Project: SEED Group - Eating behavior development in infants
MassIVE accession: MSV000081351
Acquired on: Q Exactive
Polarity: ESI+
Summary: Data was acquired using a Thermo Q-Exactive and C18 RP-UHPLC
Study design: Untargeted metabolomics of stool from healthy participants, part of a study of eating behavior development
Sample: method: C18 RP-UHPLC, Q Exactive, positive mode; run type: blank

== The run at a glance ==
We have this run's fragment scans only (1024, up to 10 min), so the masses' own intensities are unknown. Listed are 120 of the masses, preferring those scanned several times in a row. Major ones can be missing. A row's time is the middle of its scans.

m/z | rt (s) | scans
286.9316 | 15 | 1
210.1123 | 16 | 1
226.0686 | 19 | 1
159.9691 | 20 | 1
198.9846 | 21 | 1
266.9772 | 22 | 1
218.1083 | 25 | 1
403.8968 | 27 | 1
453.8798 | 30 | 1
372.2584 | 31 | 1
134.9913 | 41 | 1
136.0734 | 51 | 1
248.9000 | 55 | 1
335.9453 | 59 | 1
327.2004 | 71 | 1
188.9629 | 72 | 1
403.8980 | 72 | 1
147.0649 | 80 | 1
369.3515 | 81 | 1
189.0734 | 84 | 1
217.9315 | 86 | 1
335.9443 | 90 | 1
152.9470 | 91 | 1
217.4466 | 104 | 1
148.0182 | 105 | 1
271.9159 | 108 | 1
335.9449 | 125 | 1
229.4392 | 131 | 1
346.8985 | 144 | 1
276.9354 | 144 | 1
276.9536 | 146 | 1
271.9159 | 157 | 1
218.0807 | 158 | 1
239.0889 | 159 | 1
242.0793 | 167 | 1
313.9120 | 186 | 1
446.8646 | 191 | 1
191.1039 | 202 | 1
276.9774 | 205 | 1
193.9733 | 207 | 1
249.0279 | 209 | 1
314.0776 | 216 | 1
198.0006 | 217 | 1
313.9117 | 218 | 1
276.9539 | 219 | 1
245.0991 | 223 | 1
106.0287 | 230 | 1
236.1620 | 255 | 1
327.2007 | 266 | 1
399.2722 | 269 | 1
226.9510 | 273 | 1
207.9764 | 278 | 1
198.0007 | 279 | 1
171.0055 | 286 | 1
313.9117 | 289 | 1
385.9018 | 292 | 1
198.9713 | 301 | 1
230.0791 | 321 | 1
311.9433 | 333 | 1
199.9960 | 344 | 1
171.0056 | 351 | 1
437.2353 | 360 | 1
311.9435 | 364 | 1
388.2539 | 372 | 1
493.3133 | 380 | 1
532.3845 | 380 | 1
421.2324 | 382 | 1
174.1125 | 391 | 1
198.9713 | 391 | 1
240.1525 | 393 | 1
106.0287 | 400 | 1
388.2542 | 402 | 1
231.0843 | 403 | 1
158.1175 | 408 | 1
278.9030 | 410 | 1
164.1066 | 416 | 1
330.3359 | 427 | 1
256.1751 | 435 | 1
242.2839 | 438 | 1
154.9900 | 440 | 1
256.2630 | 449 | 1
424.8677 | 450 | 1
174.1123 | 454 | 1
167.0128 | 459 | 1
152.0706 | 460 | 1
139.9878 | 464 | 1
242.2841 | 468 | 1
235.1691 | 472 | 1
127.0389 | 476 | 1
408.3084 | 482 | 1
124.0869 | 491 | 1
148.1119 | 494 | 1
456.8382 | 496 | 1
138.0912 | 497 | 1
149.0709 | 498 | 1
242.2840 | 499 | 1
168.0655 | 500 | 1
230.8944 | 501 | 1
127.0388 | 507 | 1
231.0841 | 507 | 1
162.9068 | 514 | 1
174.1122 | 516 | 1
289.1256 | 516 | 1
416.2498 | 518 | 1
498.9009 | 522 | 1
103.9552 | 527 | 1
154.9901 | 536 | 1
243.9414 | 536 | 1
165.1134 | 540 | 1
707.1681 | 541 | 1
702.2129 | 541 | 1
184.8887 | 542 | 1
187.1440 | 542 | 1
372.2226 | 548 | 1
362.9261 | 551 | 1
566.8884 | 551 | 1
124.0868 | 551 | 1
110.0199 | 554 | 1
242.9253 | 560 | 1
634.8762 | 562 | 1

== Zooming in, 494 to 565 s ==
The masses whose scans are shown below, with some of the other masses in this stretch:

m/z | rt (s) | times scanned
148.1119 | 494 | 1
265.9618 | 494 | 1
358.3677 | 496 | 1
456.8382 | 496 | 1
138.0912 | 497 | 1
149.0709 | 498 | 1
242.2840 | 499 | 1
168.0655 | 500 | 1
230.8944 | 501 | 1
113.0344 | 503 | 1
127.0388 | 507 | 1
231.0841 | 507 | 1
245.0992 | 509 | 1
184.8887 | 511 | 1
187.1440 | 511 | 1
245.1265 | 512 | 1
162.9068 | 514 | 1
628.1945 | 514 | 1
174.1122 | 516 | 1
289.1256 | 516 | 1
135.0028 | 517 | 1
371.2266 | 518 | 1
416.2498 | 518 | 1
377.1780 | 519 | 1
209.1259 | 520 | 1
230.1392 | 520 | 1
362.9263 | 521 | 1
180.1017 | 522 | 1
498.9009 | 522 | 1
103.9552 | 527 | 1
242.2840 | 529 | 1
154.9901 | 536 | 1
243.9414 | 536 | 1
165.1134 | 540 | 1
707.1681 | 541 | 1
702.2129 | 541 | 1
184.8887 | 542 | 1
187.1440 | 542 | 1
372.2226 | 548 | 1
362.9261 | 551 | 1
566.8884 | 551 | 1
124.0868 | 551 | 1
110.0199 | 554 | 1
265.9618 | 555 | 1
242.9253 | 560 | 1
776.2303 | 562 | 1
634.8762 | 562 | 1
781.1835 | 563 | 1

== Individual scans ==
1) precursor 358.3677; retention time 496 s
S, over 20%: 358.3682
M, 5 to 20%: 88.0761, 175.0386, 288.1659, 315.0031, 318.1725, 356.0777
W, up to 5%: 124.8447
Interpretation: Ion formula probably C22H48NO2+.

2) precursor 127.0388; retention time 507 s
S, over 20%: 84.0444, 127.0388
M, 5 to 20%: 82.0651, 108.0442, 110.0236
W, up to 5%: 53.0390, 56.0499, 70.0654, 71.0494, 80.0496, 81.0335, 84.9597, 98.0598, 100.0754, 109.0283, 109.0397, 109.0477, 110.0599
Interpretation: Ion formula C6H7O3+; adduct and structure open.

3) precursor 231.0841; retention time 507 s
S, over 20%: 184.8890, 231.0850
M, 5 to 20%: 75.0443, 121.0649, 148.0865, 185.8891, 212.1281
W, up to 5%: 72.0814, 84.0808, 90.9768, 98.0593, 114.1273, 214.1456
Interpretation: By mass alone: 148.0865 C8H10N3+, 121.0649 C8H9O+, 75.0443 C3H7O2+.

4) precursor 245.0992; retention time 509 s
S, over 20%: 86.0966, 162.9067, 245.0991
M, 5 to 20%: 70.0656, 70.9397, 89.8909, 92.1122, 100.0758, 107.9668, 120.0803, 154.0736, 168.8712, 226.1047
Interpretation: By mass alone: 120.0803 C8H10N+, 100.0758 C5H10NO+, 86.0966 C5H12N+. Commonly read as 86.0966 (leucine or isoleucine immonium), though other structures fit.

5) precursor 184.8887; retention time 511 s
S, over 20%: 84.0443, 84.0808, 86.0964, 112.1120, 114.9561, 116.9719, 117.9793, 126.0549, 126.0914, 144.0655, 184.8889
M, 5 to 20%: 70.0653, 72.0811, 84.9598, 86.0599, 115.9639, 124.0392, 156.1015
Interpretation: Unknown.

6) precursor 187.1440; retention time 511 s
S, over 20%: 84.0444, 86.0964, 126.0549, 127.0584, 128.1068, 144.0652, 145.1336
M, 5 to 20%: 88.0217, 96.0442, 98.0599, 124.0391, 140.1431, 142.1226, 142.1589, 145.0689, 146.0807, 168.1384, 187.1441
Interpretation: Ion C9H19N2O2+, likely [M+H]+ of C9H18N2O2; structure open. Confidence 0.95. Class: Carboxylic acids and derivatives.
Peaks:
84.0444: C4H6NO+
86.0964: C5H12N+
96.0442: C5H6NO+
98.0599: C5H8NO+ loss of C4H11NO
128.1068: C7H14NO+ loss of C2H5NO
142.1226: C8H16NO+ loss of CH3NO
145.1336: C7H17N2O+ loss of C2H2O
187.1441: C9H19N2O2+ (precursor)
Structure candidates for C9H18N2O2 [M+H]+, most likely first:
23% N-(5-acetamidopentyl)acetamide, CC(=O)NCCCCCNC(C)=O
77% other

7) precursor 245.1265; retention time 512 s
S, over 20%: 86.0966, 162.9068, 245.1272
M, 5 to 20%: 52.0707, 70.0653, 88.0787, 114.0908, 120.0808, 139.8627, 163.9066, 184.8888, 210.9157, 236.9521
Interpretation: By mass alone: 120.0808 C8H10N+, 86.0966 C5H12N+, 70.0653 C4H8N+. Commonly read as 120.0808 (phenylalanine immonium), 86.0966 (leucine or isoleucine immonium), though other structures fit.

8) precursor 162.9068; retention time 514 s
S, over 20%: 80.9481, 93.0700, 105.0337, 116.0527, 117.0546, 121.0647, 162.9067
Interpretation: Unknown.

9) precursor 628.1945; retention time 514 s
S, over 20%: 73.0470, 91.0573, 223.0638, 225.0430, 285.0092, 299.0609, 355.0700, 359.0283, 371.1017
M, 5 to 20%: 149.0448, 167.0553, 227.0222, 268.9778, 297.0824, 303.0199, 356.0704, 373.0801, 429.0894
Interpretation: Reads as siloxane background ion. Confidence 0.95.

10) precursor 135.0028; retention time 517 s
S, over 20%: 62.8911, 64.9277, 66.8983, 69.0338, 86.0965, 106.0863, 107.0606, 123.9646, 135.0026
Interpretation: Reads as inorganic or metal-containing ion. A better scan would help confirm this. Confidence 0.78.

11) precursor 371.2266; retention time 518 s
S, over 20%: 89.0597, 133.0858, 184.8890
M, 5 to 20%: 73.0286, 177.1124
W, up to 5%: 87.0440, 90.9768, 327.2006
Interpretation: [M+H]+ of C16H34O9, probably Octaethylene glycol, OCCOCCOCCOCCOCCOCCOCCOCCO. Confidence 0.89. Class: Organooxygen compounds.
Peaks:
73.0286: C3H5O2+
89.0597: C4H9O2+ (piece *CCOCCO)
133.0858: C6H13O3+ (piece *CCOCCOCCO)
177.1124: C8H17O4+ (piece *CCOCCOCCOCCO)
Structure candidates for C16H34O9 [M+H]+, most likely first:
89% Octaethylene glycol, OCCOCCOCCOCCOCCOCCOCCOCCO
11% other

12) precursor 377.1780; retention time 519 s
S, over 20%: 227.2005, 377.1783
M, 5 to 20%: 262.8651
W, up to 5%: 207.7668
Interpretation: Ion formula probably C15H30NaO9+. Another ion of the same compound would help confirm this. Confidence 0.83.

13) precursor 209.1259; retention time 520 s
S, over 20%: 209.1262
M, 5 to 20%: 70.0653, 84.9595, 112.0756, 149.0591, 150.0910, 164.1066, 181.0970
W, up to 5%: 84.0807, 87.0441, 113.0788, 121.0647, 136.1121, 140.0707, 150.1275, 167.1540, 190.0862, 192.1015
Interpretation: Ion C9H18N2NaO2+, likely [M+Na]+ of C9H18N2O2; structure open. Another ion of the same compound would help confirm this. Confidence 0.87.
Peaks:
70.0653: C4H8N+
84.0807: C5H10N+
87.0441: C4H7O2+
112.0756: C6H10NO+ loss of C3H8NNaO
121.0647: C8H9O+
136.1121: C9H14N+
140.0707: C7H10NO2+
150.0910: C9H12NO+
209.1262: C9H18N2NaO2+ (precursor)

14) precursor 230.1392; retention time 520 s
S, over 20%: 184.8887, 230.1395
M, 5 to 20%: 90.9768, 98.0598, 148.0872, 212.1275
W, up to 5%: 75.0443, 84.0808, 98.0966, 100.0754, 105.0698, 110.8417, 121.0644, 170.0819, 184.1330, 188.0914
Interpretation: Ion formula probably C12H16N5+. A better scan would help confirm this.

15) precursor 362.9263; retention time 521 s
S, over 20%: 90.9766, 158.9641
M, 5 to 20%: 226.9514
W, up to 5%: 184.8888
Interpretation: Reads as salt cluster ion. Confidence 0.94.

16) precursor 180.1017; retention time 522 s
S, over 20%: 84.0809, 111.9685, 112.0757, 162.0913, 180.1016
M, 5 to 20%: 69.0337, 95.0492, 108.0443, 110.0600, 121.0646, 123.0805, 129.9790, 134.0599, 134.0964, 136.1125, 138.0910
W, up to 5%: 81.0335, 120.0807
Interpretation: Ion C10H14NO2+, likely [M+H]+ of C10H13NO2; structure open. Confidence 0.79.
Peaks:
69.0337: C4H5O+
81.0335: C5H5O+ loss of C5H9NO
84.0809: C5H10N+ loss of C5H4O2
95.0492: C6H7O+ loss of C4H7NO
108.0443: C6H6NO+ loss of C4H8O
110.0600: C6H8NO+ loss of C4H6O
112.0757: C6H10NO+ loss of C4H4O
120.0807: C8H10N+ loss of C2H4O2
121.0646: C8H9O+ loss of C2H5NO
123.0805: C8H11O+ loss of C2H3NO
134.0599: C8H8NO+ loss of C2H6O
134.0964: C9H12N+ loss of CH2O2
136.1125: C9H14N+ loss of CO2
138.0910: C8H12NO+ loss of C2H2O
162.0913: C10H12NO+ loss of H2O
180.1016: C10H14NO2+ (precursor)

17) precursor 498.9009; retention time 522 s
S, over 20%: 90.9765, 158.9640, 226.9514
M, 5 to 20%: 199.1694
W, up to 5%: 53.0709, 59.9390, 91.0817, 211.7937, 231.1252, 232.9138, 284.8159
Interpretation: Reads as salt cluster ion. Confidence 0.96.

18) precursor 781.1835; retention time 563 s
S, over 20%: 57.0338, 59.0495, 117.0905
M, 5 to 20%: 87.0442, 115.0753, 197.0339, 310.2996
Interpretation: By mass alone: 115.0753 C6H11O2+, 87.0442 C4H7O2+, 59.0495 C3H7O+, 57.0338 C3H5O+.

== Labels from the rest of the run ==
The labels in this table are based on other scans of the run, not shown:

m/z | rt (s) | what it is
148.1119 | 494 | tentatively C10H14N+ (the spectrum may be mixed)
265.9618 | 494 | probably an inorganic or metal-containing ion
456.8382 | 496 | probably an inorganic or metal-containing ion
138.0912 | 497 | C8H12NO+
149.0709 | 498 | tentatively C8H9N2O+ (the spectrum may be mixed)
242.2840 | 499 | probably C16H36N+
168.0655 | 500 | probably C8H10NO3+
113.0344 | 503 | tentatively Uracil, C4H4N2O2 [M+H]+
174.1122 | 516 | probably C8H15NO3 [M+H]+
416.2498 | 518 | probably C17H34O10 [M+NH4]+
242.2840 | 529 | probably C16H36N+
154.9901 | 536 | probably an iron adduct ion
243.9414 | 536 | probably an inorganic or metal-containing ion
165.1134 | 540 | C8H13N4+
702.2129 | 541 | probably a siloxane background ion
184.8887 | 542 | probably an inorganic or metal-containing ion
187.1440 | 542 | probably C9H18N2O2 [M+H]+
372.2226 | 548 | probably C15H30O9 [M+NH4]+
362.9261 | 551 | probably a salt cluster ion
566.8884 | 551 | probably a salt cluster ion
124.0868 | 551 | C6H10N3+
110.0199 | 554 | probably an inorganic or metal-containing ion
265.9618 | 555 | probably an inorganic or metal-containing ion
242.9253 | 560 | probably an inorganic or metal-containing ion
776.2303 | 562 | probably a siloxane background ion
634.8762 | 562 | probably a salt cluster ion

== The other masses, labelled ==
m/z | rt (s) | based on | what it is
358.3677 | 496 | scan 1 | tentatively C22H48NO2+
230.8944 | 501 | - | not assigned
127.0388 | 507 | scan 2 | probably C6H7O3+
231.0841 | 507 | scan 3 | not assigned
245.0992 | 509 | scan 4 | not assigned
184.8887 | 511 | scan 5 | not assigned
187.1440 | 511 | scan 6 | probably C9H18N2O2 [M+H]+
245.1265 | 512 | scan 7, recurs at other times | not assigned (perhaps background, or a peak's tail)
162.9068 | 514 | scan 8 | not assigned
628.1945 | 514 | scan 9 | probably a siloxane background ion
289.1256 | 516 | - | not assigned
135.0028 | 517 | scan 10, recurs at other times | probably an inorganic or metal-containing ion (perhaps background, or a peak's tail)
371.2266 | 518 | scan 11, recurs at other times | likely Octaethylene glycol, C16H34O9 [M+H]+, usually a lab contaminant (perhaps background, or a peak's tail)
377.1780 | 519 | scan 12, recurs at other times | tentatively C15H30NaO9+ (perhaps background, or a peak's tail)
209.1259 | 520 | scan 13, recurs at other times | probably C9H18N2O2 [M+Na]+ (perhaps background, or a peak's tail)
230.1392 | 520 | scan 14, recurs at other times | tentatively C12H16N5+ (perhaps background, or a peak's tail)
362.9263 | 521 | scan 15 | probably a salt cluster ion
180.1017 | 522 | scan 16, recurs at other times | probably C10H13NO2 [M+H]+ (perhaps background, or a peak's tail)
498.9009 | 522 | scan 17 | probably a salt cluster ion
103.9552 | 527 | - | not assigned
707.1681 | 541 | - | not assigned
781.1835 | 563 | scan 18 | not assigned